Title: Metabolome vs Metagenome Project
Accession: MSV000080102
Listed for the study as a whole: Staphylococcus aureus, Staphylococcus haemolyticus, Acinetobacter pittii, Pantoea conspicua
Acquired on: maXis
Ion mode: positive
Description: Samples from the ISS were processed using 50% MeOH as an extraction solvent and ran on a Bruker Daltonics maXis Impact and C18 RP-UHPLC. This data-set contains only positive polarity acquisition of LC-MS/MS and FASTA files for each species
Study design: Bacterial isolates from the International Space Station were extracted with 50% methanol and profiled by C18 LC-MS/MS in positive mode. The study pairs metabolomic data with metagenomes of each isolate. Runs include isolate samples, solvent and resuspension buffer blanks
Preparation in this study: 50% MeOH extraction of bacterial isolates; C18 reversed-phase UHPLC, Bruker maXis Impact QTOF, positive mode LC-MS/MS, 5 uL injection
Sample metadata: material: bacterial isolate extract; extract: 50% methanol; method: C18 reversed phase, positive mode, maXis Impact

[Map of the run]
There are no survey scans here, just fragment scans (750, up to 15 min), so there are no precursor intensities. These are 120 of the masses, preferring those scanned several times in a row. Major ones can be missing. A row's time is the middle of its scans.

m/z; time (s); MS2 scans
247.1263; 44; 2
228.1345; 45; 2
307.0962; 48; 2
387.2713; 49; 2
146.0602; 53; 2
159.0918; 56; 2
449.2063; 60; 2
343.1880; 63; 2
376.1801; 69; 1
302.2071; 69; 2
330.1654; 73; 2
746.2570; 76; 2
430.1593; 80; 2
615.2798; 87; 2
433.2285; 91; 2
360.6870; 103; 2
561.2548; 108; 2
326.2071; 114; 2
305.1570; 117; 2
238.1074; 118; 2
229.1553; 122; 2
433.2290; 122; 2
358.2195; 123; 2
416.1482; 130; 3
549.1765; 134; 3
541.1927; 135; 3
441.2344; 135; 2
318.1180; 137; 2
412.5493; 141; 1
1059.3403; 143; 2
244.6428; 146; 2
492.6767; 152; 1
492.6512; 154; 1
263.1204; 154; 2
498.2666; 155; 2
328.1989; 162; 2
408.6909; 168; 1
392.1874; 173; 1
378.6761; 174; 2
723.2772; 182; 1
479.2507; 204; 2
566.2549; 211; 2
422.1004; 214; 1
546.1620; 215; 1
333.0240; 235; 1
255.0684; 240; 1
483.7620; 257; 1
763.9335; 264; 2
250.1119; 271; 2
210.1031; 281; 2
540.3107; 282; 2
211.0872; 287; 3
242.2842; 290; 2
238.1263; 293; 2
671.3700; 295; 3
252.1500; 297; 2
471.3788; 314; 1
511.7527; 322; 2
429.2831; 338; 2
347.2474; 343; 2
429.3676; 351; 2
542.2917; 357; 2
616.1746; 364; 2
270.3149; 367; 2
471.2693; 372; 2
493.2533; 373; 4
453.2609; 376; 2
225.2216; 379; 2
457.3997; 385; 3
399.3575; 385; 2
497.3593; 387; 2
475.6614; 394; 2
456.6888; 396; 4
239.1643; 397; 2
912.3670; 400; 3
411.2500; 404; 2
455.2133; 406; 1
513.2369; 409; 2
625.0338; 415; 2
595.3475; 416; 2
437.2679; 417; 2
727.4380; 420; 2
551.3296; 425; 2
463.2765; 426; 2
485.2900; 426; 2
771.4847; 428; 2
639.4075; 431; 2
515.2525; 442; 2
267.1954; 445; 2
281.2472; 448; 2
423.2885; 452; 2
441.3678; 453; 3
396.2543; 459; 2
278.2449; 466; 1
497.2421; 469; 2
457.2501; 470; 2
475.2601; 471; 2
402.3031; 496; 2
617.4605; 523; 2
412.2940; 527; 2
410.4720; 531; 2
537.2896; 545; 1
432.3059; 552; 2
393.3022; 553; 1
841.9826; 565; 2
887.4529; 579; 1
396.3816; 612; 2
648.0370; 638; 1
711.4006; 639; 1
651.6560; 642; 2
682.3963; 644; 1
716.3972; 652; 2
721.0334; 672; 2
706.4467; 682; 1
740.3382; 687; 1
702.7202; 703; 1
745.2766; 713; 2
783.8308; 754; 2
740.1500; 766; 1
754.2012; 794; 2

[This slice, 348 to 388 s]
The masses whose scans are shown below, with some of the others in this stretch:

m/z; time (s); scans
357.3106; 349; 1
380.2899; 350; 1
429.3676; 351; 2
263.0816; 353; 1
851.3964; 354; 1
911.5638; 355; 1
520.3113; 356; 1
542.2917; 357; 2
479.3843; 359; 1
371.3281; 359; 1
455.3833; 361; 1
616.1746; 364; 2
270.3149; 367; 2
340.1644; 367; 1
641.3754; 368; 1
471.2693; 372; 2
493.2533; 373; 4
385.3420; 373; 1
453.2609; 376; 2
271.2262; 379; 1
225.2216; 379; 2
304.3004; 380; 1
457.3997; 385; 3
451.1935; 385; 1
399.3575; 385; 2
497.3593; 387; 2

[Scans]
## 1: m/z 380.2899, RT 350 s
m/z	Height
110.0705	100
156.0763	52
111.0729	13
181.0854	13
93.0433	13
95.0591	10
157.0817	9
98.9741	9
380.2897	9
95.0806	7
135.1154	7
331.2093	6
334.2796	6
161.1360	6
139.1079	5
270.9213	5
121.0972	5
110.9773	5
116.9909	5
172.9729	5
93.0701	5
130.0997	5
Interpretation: Tentatively His-C15:0, CCCCCCCCCCCCCCC(=O)NC(Cc1ncc[nH]1)C(=O)O or a related isomer (C21H37N3O3, [M+H]+). Estimated probability 0.58.
Peak formulas, by exact mass:
93.0701 = C7H9+
110.0705 = C5H8N3+
121.0972 = C4H13N2O2+
156.0763 = C6H10N3O2+
181.0854 = C10H13O3+
380.2897 = precursor
Chance of each structure for C21H37N3O3 [M+H]+:
0.09 His-C15:0, CCCCCCCCCCCCCCC(=O)NC(Cc1ncc[nH]1)C(=O)O
0.91 not listed

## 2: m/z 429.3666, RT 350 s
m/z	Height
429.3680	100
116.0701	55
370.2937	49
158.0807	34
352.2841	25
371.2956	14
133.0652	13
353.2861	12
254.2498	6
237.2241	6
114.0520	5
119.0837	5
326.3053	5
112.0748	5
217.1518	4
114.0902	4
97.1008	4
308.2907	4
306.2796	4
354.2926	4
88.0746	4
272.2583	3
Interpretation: Ion formula probably C24H49N2O4+. Estimated probability 0.69.
Peak formulas, by exact mass:
88.0746 = C4H10NO+
97.1008 = C7H13+
112.0748 = C6H10NO+
114.0902 = C6H12NO+
116.0701 = C5H10NO2+
133.0652 = C9H9O+
158.0807 = C7H12NO3+
272.2583 = C16H34NO2+
326.3053 = C20H40NO2+
352.2841 = C21H38NO3+
370.2937 = C21H40NO4+
429.3680 = precursor

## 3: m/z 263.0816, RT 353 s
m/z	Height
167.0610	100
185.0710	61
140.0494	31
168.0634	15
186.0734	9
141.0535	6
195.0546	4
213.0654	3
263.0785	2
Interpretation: Tentatively furan-2-yl(9H-pyrido[3,4-b]indol-1-yl)methanone, O=C(c1ccco1)c1nccc2c1[nH]c1ccccc12 (C16H10N2O2, [M+H]+). Estimated probability 0.66.
Peak formulas, by exact mass:
140.0494 = C10H6N+
167.0610 = C11H7N2+
263.0785 = precursor
Chance of each structure for C16H10N2O2 [M+H]+:
0.66 furan-2-yl(9H-pyrido[3,4-b]indol-1-yl)methanone, O=C(c1ccco1)c1nccc2c1[nH]c1ccccc12
0.03 furan-2-yl(pyrrolo[1,2-a]quinoxalin-4-yl)methanone, O=C(c1ccco1)c1nc2ccccc2n2cccc12
0.31 not listed

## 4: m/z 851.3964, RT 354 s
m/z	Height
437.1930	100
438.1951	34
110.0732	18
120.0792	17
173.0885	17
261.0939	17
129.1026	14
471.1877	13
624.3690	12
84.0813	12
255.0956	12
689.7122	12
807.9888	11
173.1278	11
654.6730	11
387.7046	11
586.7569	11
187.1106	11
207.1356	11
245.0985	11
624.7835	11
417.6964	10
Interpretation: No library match. No confident formula. By mass alone: 129.1026 C6H13N2O+, 84.0813 C5H10N+.

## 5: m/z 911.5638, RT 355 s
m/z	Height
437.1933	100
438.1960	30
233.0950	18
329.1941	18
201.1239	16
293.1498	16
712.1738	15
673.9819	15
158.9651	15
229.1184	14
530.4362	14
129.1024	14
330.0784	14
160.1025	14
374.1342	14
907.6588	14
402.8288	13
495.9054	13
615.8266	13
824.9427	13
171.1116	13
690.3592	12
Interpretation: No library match. No confident formula. By mass alone: 129.1024 C6H13N2O+.

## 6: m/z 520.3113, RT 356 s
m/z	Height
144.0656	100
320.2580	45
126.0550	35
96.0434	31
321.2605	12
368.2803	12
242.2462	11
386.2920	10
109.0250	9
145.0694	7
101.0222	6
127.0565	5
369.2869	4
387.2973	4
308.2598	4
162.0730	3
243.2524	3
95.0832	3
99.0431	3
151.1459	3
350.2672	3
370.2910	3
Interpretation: C25H46NO10+; most likely C25H45NO10 as [M+H]+. No structure assigned. Estimated probability 0.96.
Peak formulas, by exact mass:
96.0434 = C5H6NO+
126.0550 = C6H8NO2+
144.0656 = C6H10NO3+
242.2462 = C15H32NO+
320.2580 = C20H34NO2+
368.2803 = C21H38NO4+
386.2920 = C21H40NO5+

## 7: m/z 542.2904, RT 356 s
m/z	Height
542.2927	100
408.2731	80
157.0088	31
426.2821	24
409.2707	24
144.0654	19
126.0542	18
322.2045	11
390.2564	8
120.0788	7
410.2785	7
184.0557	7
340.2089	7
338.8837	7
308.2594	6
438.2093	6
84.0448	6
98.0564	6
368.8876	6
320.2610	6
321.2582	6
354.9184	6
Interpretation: Elutes with scan 6, and together they fit one molecule, C25H45NO10, as [M+H]+ there and [M+Na]+ here. That would make the ion C25H45NNaO10+.
Peak formulas, by exact mass:
84.0448 = C4H6NO+
120.0788 = C6H11NNa+
126.0542 = C6H8NO2+
144.0654 = C6H10NO3+
308.2594 = C19H34NO2+
321.2582 = C24H33+
340.2089 = C16H31NNaO5+
542.2927 = precursor

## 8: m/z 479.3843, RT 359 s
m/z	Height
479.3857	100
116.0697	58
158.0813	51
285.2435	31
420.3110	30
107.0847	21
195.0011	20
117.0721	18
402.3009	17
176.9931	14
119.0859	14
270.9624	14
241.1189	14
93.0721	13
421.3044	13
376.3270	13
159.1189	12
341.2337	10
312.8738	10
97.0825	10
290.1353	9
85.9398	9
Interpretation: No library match. Tentative formulas, best first: C28H51N2O4+ 0.54. Top candidate: [M+H]+ of C28H50N2O4. Under C28H51N2O4+: assigned product ions: 421.3044 C24H41N2O4+, 420.3110 C25H42NO4+, 402.3009 C25H40NO3+, 285.2435 C17H33O3+, 241.1189 C11H17N2O4+, 158.0813 C7H12NO3+, 119.0859 C9H11+, 116.0697 C5H10NO2+, 107.0847 C8H11+. Precursor loses C3H9N to 420.3110.

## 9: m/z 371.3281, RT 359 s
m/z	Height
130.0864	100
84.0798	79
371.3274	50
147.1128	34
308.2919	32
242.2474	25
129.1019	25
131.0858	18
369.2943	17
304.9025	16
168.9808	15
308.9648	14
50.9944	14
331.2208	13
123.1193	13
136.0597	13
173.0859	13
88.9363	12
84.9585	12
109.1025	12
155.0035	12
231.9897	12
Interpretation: The ion is C21H43N2O3+.

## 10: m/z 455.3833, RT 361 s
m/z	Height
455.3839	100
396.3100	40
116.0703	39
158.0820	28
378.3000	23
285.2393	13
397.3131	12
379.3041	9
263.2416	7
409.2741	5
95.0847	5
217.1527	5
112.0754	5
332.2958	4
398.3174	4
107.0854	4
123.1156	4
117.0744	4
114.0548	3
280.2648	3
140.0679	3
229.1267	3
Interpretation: Ion formula probably C26H51N2O4+. A better scan would help confirm this. Estimated probability 0.71.
Peak formulas, by exact mass:
95.0847 = C7H11+
107.0854 = C8H11+
112.0754 = C6H10NO+
114.0548 = C5H8NO2+
116.0703 = C5H10NO2+
158.0820 = C7H12NO3+
280.2648 = C18H34NO+
378.3000 = C23H40NO3+
396.3100 = C23H42NO4+
455.3839 = precursor

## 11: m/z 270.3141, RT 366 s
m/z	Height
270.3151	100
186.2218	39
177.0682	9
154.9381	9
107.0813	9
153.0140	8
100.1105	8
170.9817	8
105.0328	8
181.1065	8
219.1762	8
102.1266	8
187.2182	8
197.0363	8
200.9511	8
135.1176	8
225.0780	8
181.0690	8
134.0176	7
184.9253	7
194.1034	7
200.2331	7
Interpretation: The ion is C18H40N+. A better scan would help confirm this.

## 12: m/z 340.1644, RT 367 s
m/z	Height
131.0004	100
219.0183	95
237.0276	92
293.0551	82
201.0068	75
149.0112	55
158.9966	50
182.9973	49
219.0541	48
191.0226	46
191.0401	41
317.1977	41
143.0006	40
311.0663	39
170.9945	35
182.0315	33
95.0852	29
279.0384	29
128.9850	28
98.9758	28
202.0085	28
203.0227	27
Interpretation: Likely calcium adduct ion: CaC12H30NO7+. Estimated probability 0.55.

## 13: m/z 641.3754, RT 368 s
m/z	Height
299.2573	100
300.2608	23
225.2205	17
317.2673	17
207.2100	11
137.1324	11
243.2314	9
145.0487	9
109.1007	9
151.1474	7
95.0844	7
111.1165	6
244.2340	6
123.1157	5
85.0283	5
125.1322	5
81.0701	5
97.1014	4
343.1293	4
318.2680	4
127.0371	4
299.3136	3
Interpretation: Ion formula probably C30H57O14+.
Peak formulas, by exact mass:
81.0701 = C6H9+
85.0283 = C4H5O2+
95.0844 = C7H11+
97.1014 = C7H13+
109.1007 = C8H13+
111.1165 = C8H15+
123.1157 = C9H15+
125.1322 = C9H17+
137.1324 = C10H17+
145.0487 = C6H9O4+
151.1474 = C11H19+
207.2100 = C15H27+
225.2205 = C15H29O+
243.2314 = C15H31O2+
299.2573 = C18H35O3+
317.2673 = C18H37O4+

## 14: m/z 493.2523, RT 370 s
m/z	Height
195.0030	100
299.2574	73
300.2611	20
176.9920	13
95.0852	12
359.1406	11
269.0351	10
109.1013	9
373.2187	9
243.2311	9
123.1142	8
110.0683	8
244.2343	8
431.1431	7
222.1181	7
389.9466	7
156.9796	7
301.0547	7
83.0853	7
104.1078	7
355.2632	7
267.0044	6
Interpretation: Likely the lipid LPG 15:0 (C21H43O9P, [M+Na]+). Estimated probability 0.75.
Peak formulas, by exact mass:
83.0853 = C6H11+
95.0852 = C7H11+
109.1013 = C8H13+
176.9920 = C3H7NaO5P+
195.0030 = C3H9NaO6P+
243.2311 = C15H31O2+
299.2574 = C18H35O3+

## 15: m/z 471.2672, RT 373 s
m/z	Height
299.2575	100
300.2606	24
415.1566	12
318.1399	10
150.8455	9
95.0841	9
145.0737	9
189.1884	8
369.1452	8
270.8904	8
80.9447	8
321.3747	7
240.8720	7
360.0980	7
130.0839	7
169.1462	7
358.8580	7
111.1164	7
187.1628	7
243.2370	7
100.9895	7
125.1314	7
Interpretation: Elutes with scan 14, and the two masses fit one molecule, C21H43O9P, as [M+Na]+ there and [M+H]+ here. Going by this scan only: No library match. No confident formula. By mass alone: 125.1314 C9H17+, 111.1164 C8H15+.

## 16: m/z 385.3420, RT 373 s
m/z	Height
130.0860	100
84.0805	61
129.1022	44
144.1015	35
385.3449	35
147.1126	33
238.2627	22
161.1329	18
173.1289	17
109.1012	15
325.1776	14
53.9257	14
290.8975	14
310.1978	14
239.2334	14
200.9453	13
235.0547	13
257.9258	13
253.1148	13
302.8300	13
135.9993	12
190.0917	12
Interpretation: Tentatively Lys-C16:0, CCCCCCCCCCCCCCCC(=O)NC(CCCCN)C(=O)O or a related isomer (C22H44N2O3, [M+H]+).

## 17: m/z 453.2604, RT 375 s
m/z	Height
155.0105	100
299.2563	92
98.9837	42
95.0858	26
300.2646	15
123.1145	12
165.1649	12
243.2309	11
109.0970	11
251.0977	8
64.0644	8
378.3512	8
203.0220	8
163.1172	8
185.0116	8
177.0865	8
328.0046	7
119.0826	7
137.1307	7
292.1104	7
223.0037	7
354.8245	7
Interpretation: Ion formula probably C21H42O8P+. Estimated probability 0.58. Class: Glycerophospholipids.
Peak formulas, by exact mass:
95.0858 = C7H11+
98.9837 = H4O4P+
155.0105 = C3H8O5P+
243.2309 = C15H31O2+
299.2563 = C18H35O3+

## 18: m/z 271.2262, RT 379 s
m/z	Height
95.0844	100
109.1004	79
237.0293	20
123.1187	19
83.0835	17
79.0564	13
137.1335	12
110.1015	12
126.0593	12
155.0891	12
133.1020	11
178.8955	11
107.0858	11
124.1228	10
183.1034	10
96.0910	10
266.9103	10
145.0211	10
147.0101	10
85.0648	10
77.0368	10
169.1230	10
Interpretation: Ion formula probably C16H31O3+. Estimated probability 0.65.
Peak formulas, by exact mass:
85.0648 = C5H9O+
95.0844 = C7H11+
107.0858 = C8H11+
109.1004 = C8H13+
133.1020 = C10H13+
169.1230 = C10H17O2+
Chance of each structure for C16H30O3 [M+H]+:
0.10 Malyngolide, CCCCCCCCCC1(CO)CCC(C)C(=O)O1
0.10 6-hydroxy-2,6,10-trimethyltridec-9-enoic acid, CCCC(C)=CCCC(C)(O)CCCC(C)C(=O)O
0.80 not listed

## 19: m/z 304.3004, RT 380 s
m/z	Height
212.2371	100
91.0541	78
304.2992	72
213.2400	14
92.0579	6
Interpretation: [M]+ of C21H38N: Benzododecinium, CCCCCCCCCCCC[N+](C)(C)Cc1ccccc1, or an isomer much like it. Estimated probability 0.97.
Peak formulas, by exact mass:
91.0541 = C7H7+
212.2371 = C14H30N+
304.2992 = precursor

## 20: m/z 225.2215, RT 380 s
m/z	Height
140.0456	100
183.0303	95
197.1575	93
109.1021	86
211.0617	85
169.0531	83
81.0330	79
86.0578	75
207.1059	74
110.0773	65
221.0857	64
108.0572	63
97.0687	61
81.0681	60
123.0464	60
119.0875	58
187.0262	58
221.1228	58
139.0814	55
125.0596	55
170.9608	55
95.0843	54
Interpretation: Ion formula probably C15H29O+. This spectrum alone may not be enough to confirm it. Some main peaks are unassigned, so the spectrum may be mixed.

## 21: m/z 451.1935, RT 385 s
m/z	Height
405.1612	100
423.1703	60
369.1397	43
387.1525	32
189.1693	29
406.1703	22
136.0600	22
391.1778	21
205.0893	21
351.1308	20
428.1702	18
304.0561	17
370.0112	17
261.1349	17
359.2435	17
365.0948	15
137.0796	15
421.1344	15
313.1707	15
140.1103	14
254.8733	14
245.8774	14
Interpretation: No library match. No confident formula. Precursor loses CH3NO to 406.1703.

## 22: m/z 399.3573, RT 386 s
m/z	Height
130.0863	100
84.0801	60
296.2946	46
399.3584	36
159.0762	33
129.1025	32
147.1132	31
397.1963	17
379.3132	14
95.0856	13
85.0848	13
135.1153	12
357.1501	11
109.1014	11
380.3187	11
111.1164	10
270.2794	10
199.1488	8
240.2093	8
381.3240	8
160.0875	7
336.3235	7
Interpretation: C23H47N2O3+; most likely C23H46N2O3 as [M+H]+. No structure assigned. Estimated probability 0.80. Class: Carboxylic acids and derivatives.
Peak formulas, by exact mass:
84.0801 = C5H10N+
95.0856 = C7H11+
109.1014 = C8H13+
111.1164 = C8H15+
129.1025 = C6H13N2O+
130.0863 = C6H12NO2+
147.1132 = C6H15N2O2+
159.0762 = C6H11N2O3+
199.1488 = C15H19+
270.2794 = C17H36NO+
296.2946 = C19H38NO+
336.3235 = C22H42NO+
399.3584 = precursor

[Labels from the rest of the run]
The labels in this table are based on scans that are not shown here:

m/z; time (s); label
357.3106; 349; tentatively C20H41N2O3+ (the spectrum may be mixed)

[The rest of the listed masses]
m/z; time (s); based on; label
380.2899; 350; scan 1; tentatively His-C15:0 or an isomer, C21H37N3O3 [M+H]+
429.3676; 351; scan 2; tentatively C24H49N2O4+
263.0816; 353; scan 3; tentatively furan-2-yl(9H-pyrido[3,4-b]indol-1-yl)methanone, C16H10N2O2 [M+H]+
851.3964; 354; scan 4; unlabelled
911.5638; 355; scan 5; unlabelled
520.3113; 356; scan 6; probably C25H45NO10 [M+H]+
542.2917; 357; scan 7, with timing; probably [M+Na]+ of the molecule that gives 520.3113 (C25H45NO10)
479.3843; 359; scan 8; unlabelled
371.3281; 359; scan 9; probably C21H43N2O3+
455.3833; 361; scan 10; tentatively C26H51N2O4+
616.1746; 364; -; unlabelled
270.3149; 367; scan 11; probably C18H40N+
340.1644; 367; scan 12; probably a calcium adduct ion
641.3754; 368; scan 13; tentatively C30H57O14+
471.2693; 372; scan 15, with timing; probably [M+H]+ of the molecule that gives 493.2533 (likely LPG 15:0)
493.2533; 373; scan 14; likely LPG 15:0, C21H43O9P [M+Na]+
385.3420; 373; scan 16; tentatively Lys-C16:0 or an isomer, C22H44N2O3 [M+H]+
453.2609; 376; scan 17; tentatively C21H42O8P+
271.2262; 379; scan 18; tentatively C16H31O3+
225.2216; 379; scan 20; tentatively C15H29O+ (the spectrum may be mixed)
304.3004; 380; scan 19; Benzododecinium or an isomer, C21H38N [M]+, usually a lab contaminant
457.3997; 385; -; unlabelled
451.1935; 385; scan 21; unlabelled
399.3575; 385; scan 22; probably C23H46N2O3 [M+H]+
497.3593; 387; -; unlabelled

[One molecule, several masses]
- At 356 s, 2 masses probably come from one molecule, C25H45NO10: 520.3113 [M+H]+ and 542.2917 [M+Na]+.
- At 373 s, 2 masses probably come from one molecule, likely LPG 15:0 (C21H43O9P): 493.2533 [M+Na]+ and 471.2693 [M+H]+.